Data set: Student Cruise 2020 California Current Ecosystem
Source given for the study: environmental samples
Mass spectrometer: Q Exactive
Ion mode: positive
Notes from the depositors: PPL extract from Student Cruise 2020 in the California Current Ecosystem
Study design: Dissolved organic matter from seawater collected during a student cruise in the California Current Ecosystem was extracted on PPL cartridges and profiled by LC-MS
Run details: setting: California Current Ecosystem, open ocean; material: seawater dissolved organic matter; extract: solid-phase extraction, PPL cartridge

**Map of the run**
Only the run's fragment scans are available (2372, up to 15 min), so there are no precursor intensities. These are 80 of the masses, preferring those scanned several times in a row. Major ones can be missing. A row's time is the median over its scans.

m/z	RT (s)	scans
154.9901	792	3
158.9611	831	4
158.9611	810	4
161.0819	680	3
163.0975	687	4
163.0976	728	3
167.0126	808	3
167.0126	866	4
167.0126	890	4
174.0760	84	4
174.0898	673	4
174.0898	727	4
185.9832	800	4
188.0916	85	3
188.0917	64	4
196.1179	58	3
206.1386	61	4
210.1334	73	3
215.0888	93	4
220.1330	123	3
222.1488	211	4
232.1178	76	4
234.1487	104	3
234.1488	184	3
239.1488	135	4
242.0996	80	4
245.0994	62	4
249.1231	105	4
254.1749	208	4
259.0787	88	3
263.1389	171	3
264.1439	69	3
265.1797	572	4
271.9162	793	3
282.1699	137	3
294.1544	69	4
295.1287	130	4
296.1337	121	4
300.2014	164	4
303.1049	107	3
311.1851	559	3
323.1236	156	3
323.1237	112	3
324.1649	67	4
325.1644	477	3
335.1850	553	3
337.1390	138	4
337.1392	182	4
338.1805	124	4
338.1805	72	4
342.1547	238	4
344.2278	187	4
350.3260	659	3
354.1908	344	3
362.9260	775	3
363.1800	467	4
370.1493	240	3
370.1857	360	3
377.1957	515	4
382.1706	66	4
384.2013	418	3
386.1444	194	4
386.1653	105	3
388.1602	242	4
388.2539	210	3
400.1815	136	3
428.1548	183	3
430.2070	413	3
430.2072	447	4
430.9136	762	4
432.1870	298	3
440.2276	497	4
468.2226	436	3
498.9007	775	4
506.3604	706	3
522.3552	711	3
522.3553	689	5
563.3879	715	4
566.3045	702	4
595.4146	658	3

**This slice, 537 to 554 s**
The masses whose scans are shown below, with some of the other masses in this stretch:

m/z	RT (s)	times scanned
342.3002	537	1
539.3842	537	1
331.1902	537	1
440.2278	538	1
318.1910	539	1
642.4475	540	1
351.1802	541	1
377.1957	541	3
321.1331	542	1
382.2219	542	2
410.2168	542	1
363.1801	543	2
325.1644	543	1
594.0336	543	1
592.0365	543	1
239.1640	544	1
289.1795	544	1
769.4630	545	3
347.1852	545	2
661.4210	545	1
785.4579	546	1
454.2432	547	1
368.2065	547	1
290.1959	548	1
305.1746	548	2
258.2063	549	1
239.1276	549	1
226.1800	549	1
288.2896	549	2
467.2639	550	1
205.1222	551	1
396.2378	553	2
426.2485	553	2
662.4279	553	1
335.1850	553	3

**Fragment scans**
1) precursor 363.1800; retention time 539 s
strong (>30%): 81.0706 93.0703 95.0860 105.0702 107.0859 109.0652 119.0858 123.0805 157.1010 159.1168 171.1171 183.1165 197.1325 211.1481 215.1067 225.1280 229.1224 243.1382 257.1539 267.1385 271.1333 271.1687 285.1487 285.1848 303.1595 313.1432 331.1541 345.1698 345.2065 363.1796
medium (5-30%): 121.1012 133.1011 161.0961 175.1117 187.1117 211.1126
Ion formula C20H27O6+; adduct and structure open. Confidence 1.00.
Peak assignments:
363.1796 C20H27O6+ precursor
345.1698 C20H25O5+ (H2O lost)
331.1541 C19H23O5+ (CH4O lost)
313.1432 C19H21O4+
303.1595 C18H23O4+ (C2H4O2 lost)
285.1848 C19H25O2+ (CH2O4 lost)
285.1487 C18H21O3+ (C2H6O3 lost)
271.1333 C17H19O3+ (C3H8O3 lost)
267.1385 C18H19O2+
257.1539 C17H21O2+
243.1382 C16H19O2+
229.1224 C15H17O2+
225.1280 C16H17O+
215.1067 C14H15O2+
211.1481 C16H19+
211.1126 C15H15O+
197.1325 C15H17+
187.1117 C13H15O+
183.1165 C14H15+
175.1117 C12H15O+
171.1171 C13H15+
161.0961 C11H13O+
159.1168 C12H15+
157.1010 C12H13+
133.1011 C10H13+
123.0805 C8H11O+
121.1012 C9H13+
119.0858 C9H11+
109.0652 C7H9O+
107.0859 C8H11+
105.0702 C8H9+
95.0860 C7H11+
93.0703 C7H9+
81.0706 C6H9+

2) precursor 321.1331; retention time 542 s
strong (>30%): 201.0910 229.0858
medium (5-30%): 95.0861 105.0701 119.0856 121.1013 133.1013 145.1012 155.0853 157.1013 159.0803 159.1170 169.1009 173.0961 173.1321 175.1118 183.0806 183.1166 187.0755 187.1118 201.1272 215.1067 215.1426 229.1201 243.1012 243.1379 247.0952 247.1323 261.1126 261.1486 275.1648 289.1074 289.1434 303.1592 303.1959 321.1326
Likely formula C17H20O6 ([M+H]+, ion C17H21O6+). Confidence 0.86.
Peak assignments:
321.1326 C17H21O6+ precursor
289.1074 C16H17O5+ (CH4O lost)
261.1126 C15H17O4+ (C2H4O2 lost)
243.1379 C16H19O2+ (CH2O4 lost)
229.0858 C14H13O3+ (C3H8O3 lost)
215.1067 C14H15O2+
201.1272 C14H17O+
201.0910 C13H13O2+
187.1118 C13H15O+
187.0755 C12H11O2+
183.1166 C14H15+
183.0806 C13H11O+
175.1118 C12H15O+
173.1321 C13H17+
173.0961 C12H13O+
169.1009 C13H13+
159.1170 C12H15+
159.0803 C11H11O+
157.1013 C12H13+
155.0853 C12H11+
145.1012 C11H13+
133.1013 C10H13+
121.1013 C9H13+
119.0856 C9H11+
105.0701 C8H9+
95.0861 C7H11+

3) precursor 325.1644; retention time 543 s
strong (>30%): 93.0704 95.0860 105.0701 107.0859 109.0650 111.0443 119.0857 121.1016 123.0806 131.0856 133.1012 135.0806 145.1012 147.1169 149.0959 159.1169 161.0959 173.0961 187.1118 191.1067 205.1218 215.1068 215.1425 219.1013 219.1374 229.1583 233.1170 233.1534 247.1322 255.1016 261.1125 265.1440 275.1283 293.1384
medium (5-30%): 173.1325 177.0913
Likely formula C17H24O6 ([M+H]+, ion C17H25O6+). Confidence 0.87.
Peak assignments:
293.1384 C16H21O5+ (CH4O lost)
275.1283 C16H19O4+
265.1440 C15H21O4+ (C2H4O2 lost)
261.1125 C15H17O4+
255.1016 C16H15O3+
233.1534 C15H21O2+ (C2H4O4 lost)
233.1170 C14H17O3+ (C3H8O3 lost)
219.1013 C13H15O3+
215.1068 C14H15O2+
191.1067 C12H15O2+
187.1118 C13H15O+
177.0913 C11H13O2+
173.1325 C13H17+
173.0961 C12H13O+
161.0959 C11H13O+
159.1169 C12H15+
149.0959 C10H13O+
147.1169 C11H15+
145.1012 C11H13+
135.0806 C9H11O+
133.1012 C10H13+
131.0856 C10H11+
123.0806 C8H11O+
121.1016 C9H13+
119.0857 C9H11+
111.0443 C6H7O2+
109.0650 C7H9O+
107.0859 C8H11+
105.0701 C8H9+
95.0860 C7H11+
93.0704 C7H9+

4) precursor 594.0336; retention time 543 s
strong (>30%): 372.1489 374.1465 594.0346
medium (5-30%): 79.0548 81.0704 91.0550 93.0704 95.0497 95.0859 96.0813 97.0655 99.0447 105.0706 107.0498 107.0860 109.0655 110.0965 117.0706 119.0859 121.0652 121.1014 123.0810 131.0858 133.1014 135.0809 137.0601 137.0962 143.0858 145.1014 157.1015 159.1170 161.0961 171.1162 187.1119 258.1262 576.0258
Neutral losses: H2O to 576.0258. By mass alone: 159.1170 C12H15+, 157.1015 C12H13+, 145.1014 C11H13+, 143.0858 C11H11+, 137.0962 C9H13O+, 135.0809 C9H11O+, 133.1014 C10H13+, 131.0858 C10H11+, 123.0810 C8H11O+, 121.1014 C9H13+, 121.0652 C8H9O+, 119.0859 C9H11+, 117.0706 C9H9+, 110.0965 C7H12N+, 109.0655 C7H9O+, 107.0860 C8H11+, 107.0498 C7H7O+, 105.0706 C8H9+, 99.0447 C5H7O2+, 97.0655 C6H9O+, 96.0813 C6H10N+, 95.0859 C7H11+, 95.0497 C6H7O+, 93.0704 C7H9+, 91.0550 C7H7+, 81.0704 C6H9+, 79.0548 C6H7+. No formula scored well. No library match.

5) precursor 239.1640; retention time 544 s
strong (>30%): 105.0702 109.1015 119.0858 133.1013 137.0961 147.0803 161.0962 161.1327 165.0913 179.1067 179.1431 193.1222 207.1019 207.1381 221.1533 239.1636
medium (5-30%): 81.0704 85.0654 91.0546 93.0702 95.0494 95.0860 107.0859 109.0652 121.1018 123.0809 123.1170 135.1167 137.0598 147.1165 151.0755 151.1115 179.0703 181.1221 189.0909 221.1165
Ion formula C14H23O3+; adduct and structure open. Confidence 1.00.
Peak assignments:
239.1636 C14H23O3+ precursor
207.1381 C13H19O2+ (CH4O lost)
193.1222 C12H17O2+ (C2H6O lost)
181.1221 C11H17O2+ (C3H6O lost)
179.1431 C12H19O+ (C2H4O2 lost)
179.1067 C11H15O2+ (C3H8O lost)
165.0913 C10H13O2+ (C4H10O lost)
161.1327 C12H17+ (C2H6O3 lost)
161.0962 C11H13O+
151.1115 C10H15O+ (C4H8O2 lost)
151.0755 C9H11O2+ (C5H12O lost)
147.1165 C11H15+ (C3H8O3 lost)
137.0961 C9H13O+
137.0598 C8H9O2+
135.1167 C10H15+
133.1013 C10H13+
123.1170 C9H15+
123.0809 C8H11O+
121.1018 C9H13+
119.0858 C9H11+
109.1015 C8H13+
109.0652 C7H9O+
107.0859 C8H11+
105.0702 C8H9+
95.0860 C7H11+
95.0494 C6H7O+
93.0702 C7H9+
91.0546 C7H7+
85.0654 C5H9O+
81.0704 C6H9+

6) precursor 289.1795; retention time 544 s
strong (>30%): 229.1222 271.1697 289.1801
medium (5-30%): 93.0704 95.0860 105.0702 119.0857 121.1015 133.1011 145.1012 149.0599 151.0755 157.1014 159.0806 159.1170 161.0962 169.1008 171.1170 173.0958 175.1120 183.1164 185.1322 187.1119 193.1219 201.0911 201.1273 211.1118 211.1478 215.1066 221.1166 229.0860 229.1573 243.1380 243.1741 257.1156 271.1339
Ion formula C18H25O3+; adduct and structure open. Confidence 0.97.
Peak assignments:
289.1801 C18H25O3+ precursor
271.1697 C18H23O2+ (H2O lost)
243.1741 C17H23O+ (CH2O2 lost)
243.1380 C16H19O2+ (C2H6O lost)
229.1222 C15H17O2+ (C3H8O lost)
215.1066 C14H15O2+ (C4H10O lost)
211.1118 C15H15O+
201.1273 C14H17O+ (C4H8O2 lost)
201.0911 C13H13O2+ (C5H12O lost)
187.1119 C13H15O+
185.1322 C14H17+
183.1164 C14H15+
175.1120 C12H15O+
173.0958 C12H13O+
171.1170 C13H15+
169.1008 C13H13+
161.0962 C11H13O+
159.1170 C12H15+
159.0806 C11H11O+
157.1014 C12H13+
151.0755 C9H11O2+
149.0599 C9H9O2+
145.1012 C11H13+
133.1011 C10H13+
121.1015 C9H13+
119.0857 C9H11+
105.0702 C8H9+
95.0860 C7H11+
93.0704 C7H9+

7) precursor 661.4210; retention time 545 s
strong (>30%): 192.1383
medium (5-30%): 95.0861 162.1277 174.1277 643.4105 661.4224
Ranked ion formulas (unconfirmed): C40H57N2O6+, score 0.64. The first would be C40H56N2O6 as [M+H]+. Assuming C40H57N2O6+: fragment formulas: 643.4105 C40H55N2O5+, 192.1383 C12H18NO+, 174.1277 C12H16N+, 162.1277 C11H16N+, 95.0861 C7H11+. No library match.

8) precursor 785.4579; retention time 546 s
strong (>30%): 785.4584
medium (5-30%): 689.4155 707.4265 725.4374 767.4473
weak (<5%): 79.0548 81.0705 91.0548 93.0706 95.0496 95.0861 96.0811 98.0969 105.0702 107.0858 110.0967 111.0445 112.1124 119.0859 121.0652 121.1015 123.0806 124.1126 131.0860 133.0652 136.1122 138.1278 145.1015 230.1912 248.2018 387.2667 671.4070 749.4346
By mass alone: 145.1015 C11H13+, 131.0860 C10H11+, 121.1015 C9H13+, 119.0859 C9H11+, 112.1124 C7H14N+, 110.0967 C7H12N+, 107.0858 C8H11+, 105.0702 C8H9+, 98.0969 C6H12N+, 95.0861 C7H11+, 95.0496 C6H7O+, 93.0706 C7H9+, 91.0548 C7H7+, 81.0705 C6H9+, 79.0548 C6H7+. No formula scored well. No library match.

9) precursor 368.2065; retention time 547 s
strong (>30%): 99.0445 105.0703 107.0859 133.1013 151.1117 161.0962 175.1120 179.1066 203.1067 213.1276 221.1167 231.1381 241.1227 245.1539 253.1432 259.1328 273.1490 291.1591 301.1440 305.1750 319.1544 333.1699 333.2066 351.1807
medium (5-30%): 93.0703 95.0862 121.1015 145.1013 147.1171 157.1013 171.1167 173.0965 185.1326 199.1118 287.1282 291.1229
Ion formula C19H30NO6+; adduct and structure open. Confidence 0.99.
Peak assignments:
351.1807 C19H27O6+ (NH3 lost)
333.1699 C19H25O5+ (H2O + NH3 lost)
319.1544 C18H23O5+
305.1750 C18H25O4+ (CH5NO2 lost)
301.1440 C18H21O4+
291.1591 C17H23O4+ (C2H7NO2 lost)
291.1229 C16H19O5+
287.1282 C17H19O4+
273.1490 C17H21O3+
259.1328 C16H19O3+
245.1539 C16H21O2+
241.1227 C16H17O2+
231.1381 C15H19O2+
203.1067 C13H15O2+
199.1118 C14H15O+
185.1326 C14H17+
179.1066 C11H15O2+
175.1120 C12H15O+
173.0965 C12H13O+
171.1167 C13H15+
161.0962 C11H13O+
157.1013 C12H13+
151.1117 C10H15O+
147.1171 C11H15+
145.1013 C11H13+
133.1013 C10H13+
121.1015 C9H13+
107.0859 C8H11+
105.0703 C8H9+
99.0445 C5H7O2+
95.0862 C7H11+
93.0703 C7H9+

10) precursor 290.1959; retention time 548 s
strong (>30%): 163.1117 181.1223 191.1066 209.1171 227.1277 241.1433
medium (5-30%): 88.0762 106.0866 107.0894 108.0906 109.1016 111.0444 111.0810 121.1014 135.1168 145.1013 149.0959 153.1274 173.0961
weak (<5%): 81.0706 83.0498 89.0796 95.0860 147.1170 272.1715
Ion formula C14H28NO5+; adduct and structure open. Confidence 1.00.
Peak assignments:
241.1433 C13H21O4+
227.1277 C12H19O4+
209.1171 C12H17O3+
191.1066 C12H15O2+
181.1223 C11H17O2+
173.0961 C12H13O+
163.1117 C11H15O+
153.1274 C10H17O+
149.0959 C10H13O+
147.1170 C11H15+
145.1013 C11H13+
135.1168 C10H15+
121.1014 C9H13+
111.0810 C7H11O+
111.0444 C6H7O2+
109.1016 C8H13+
95.0860 C7H11+
83.0498 C5H7O+
81.0706 C6H9+

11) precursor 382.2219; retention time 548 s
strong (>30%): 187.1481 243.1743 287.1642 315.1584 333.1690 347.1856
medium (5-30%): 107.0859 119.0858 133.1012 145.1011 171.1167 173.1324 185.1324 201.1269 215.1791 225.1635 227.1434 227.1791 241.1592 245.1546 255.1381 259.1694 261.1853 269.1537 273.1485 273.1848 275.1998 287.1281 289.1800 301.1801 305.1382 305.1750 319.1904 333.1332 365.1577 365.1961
Likely formula C20H28O6 ([M+NH4]+, ion C20H32NO6+). Confidence 0.99.
Peak assignments:
365.1961 C20H29O6+ (NH3 lost)
347.1856 C20H27O5+ (H2O + NH3 lost)
319.1904 C19H27O4+ (CH5NO2 lost)
305.1750 C18H25O4+ (C2H7NO2 lost)
305.1382 C17H21O5+
301.1801 C19H25O3+
289.1800 C18H25O3+ (C2H7NO3 lost)
287.1642 C18H23O3+
287.1281 C17H19O4+
273.1848 C18H25O2+
273.1485 C17H21O3+
269.1537 C18H21O2+
261.1853 C17H25O2+
259.1694 C17H23O2+
255.1381 C17H19O2+
245.1546 C16H21O2+
243.1743 C17H23O+
241.1592 C17H21O+
225.1635 C17H21+
187.1481 C14H19+
185.1324 C14H17+
173.1324 C13H17+
171.1167 C13H15+
145.1011 C11H13+
133.1012 C10H13+
119.0858 C9H11+
107.0859 C8H11+

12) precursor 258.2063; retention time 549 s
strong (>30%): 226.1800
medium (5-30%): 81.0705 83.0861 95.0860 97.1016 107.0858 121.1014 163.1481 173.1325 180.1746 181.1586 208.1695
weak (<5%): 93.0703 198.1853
Likely formula C14H27NO3 ([M+H]+, ion C14H28NO3+). Confidence 0.99. Class: Fatty Acyls.
Peak assignments:
226.1800 C13H24NO2+ (CH4O lost)
208.1695 C13H22NO+
198.1853 C12H24NO+ (C2H4O2 lost)
181.1586 C12H21O+ (C2H7NO2 lost)
180.1746 C12H22N+ (C2H6O3 lost)
173.1325 C13H17+
163.1481 C12H19+
121.1014 C9H13+
107.0858 C8H11+
97.1016 C7H13+
95.0860 C7H11+
93.0703 C7H9+
83.0861 C6H11+
81.0705 C6H9+
Candidates for C14H27NO3 [M+H]+, with the chance of each:
COC(=O)CCCCCCCCCCCC(N)=O (in silico) 9%
14-amino-14-oxotetradecanoic acid, NC(=O)CCCCCCCCCCCCC(=O)O (in silico) 3%
none of these 88%

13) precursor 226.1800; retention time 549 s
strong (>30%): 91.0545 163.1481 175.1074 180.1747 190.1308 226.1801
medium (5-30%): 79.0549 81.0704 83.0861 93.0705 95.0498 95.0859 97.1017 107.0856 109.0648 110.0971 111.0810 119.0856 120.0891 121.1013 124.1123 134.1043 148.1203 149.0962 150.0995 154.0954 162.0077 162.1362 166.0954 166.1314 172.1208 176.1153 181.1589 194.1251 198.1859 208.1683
Likely formula C13H23NO2 ([M+H]+, ion C13H24NO2+). Confidence 0.71.
Peak assignments:
226.1801 C13H24NO2+ precursor
198.1859 C12H24NO+ (CO lost)
181.1589 C12H21O+ (CH3NO lost)
180.1747 C12H22N+ (CH2O2 lost)
163.1481 C12H19+ (CH5NO2 lost)
149.0962 C10H13O+
124.1123 C8H14N+
121.1013 C9H13+
119.0856 C9H11+
111.0810 C7H11O+
110.0971 C7H12N+
109.0648 C7H9O+
107.0856 C8H11+
97.1017 C7H13+
95.0859 C7H11+
95.0498 C6H7O+
93.0705 C7H9+
91.0545 C7H7+
83.0861 C6H11+
81.0704 C6H9+
79.0549 C6H7+

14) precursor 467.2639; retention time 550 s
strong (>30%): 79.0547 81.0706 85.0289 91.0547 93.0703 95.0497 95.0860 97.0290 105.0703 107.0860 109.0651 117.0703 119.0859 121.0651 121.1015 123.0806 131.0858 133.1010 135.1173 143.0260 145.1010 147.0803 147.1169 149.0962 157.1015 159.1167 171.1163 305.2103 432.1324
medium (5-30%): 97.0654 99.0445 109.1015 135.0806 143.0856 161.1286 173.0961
Probably MGMG 16:4, C25H40O9, as [M+H-H2O]+. Confidence 0.75.
Peak assignments:
173.0961 C12H13O+
159.1167 C12H15+
157.1015 C12H13+
149.0962 C10H13O+
147.1169 C11H15+
147.0803 C10H11O+
145.1010 C11H13+
143.0856 C11H11+
135.1173 C10H15+
135.0806 C9H11O+
133.1010 C10H13+
131.0858 C10H11+
123.0806 C8H11O+
121.1015 C9H13+
121.0651 C8H9O+
119.0859 C9H11+
117.0703 C9H9+
109.1015 C8H13+
109.0651 C7H9O+
107.0860 C8H11+
105.0703 C8H9+
99.0445 C5H7O2+
97.0654 C6H9O+
97.0290 C5H5O2+
95.0860 C7H11+
95.0497 C6H7O+
93.0703 C7H9+
91.0547 C7H7+
85.0289 C4H5O2+
81.0706 C6H9+
79.0547 C6H7+

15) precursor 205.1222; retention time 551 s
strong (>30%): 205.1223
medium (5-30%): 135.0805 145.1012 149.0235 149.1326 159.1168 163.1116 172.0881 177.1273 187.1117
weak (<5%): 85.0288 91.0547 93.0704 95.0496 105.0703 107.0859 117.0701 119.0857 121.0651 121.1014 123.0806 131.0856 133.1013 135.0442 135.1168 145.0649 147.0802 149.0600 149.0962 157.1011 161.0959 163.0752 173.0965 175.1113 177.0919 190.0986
Ion formula C13H17O2+; adduct and structure open. Confidence 1.00.
Peak assignments:
205.1223 C13H17O2+ precursor
190.0986 C12H14O2+•
187.1117 C13H15O+ (H2O lost)
177.1273 C12H17O+ (CO lost)
177.0919 C11H13O2+ (C2H4 lost)
175.1113 C12H15O+ (CH2O lost)
173.0965 C12H13O+ (CH4O lost)
172.0881 C12H12O+•
163.1116 C11H15O+ (C2H2O lost)
163.0752 C10H11O2+ (C3H6 lost)
161.0959 C11H13O+ (C2H4O lost)
159.1168 C12H15+ (CH2O2 lost)
157.1011 C12H13+ (CH4O2 lost)
149.1326 C11H17+ (C2O2 lost)
149.0962 C10H13O+ (C3H4O lost)
149.0600 C9H9O2+ (C4H8 lost)
147.0802 C10H11O+ (C3H6O lost)
145.1012 C11H13+ (C2H4O2 lost)
145.0649 C10H9O+ (C3H8O lost)
135.1168 C10H15+ (C3H2O2 lost)
135.0805 C9H11O+ (C4H6O lost)
135.0442 C8H7O2+ (C5H10 lost)
133.1013 C10H13+ (C3H4O2 lost)
131.0856 C10H11+ (C3H6O2 lost)
123.0806 C8H11O+ (C5H6O lost)
121.1014 C9H13+ (C4H4O2 lost)
121.0651 C8H9O+ (C5H8O lost)
119.0857 C9H11+ (C4H6O2 lost)
117.0701 C9H9+ (C4H8O2 lost)
107.0859 C8H11+ (C5H6O2 lost)
105.0703 C8H9+
95.0496 C6H7O+
93.0704 C7H9+
91.0547 C7H7+
85.0288 C4H5O2+

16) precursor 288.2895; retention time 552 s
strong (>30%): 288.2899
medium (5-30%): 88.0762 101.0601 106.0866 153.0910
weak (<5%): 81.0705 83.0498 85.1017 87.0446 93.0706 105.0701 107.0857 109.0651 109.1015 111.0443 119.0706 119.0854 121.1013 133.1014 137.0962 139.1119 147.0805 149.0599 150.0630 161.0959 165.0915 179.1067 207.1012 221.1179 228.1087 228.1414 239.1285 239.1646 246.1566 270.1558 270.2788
Ion formula C17H38NO2+; adduct and structure open. Confidence 1.00.
Peak assignments:
288.2899 C17H38NO2+ precursor
139.1119 C9H15O+
121.1013 C9H13+
109.1015 C8H13+
107.0857 C8H11+
101.0601 C5H9O2+
93.0706 C7H9+
87.0446 C4H7O2+
85.1017 C6H13+
83.0498 C5H7O+
81.0705 C6H9+

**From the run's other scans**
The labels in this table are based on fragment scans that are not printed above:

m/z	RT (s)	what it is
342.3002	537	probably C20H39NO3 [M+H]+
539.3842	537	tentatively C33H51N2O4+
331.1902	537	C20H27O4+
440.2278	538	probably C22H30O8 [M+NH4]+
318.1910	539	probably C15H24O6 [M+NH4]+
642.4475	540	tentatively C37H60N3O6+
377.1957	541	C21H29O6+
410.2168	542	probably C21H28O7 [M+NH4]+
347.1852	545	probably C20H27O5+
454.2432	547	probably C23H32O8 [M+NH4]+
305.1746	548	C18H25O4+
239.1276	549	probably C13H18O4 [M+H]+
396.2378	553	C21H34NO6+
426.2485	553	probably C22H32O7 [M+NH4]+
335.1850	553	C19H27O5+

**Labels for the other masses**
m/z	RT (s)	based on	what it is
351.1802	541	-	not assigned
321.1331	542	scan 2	probably C17H20O6 [M+H]+
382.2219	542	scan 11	probably C20H28O6 [M+NH4]+
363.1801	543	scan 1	C20H27O6+
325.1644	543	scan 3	probably C17H24O6 [M+H]+
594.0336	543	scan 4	not assigned
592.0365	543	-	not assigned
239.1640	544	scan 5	C14H23O3+
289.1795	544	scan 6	C18H25O3+
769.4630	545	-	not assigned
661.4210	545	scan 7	not assigned
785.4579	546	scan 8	not assigned
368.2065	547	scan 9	C19H30NO6+
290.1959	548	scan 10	C14H28NO5+
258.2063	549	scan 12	probably C14H27NO3 [M+H]+
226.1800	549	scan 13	probably C13H23NO2 [M+H]+
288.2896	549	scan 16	C17H38NO2+
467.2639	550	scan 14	likely MGMG 16:4, C25H40O9 [M+H-H2O]+
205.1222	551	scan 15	C13H17O2+
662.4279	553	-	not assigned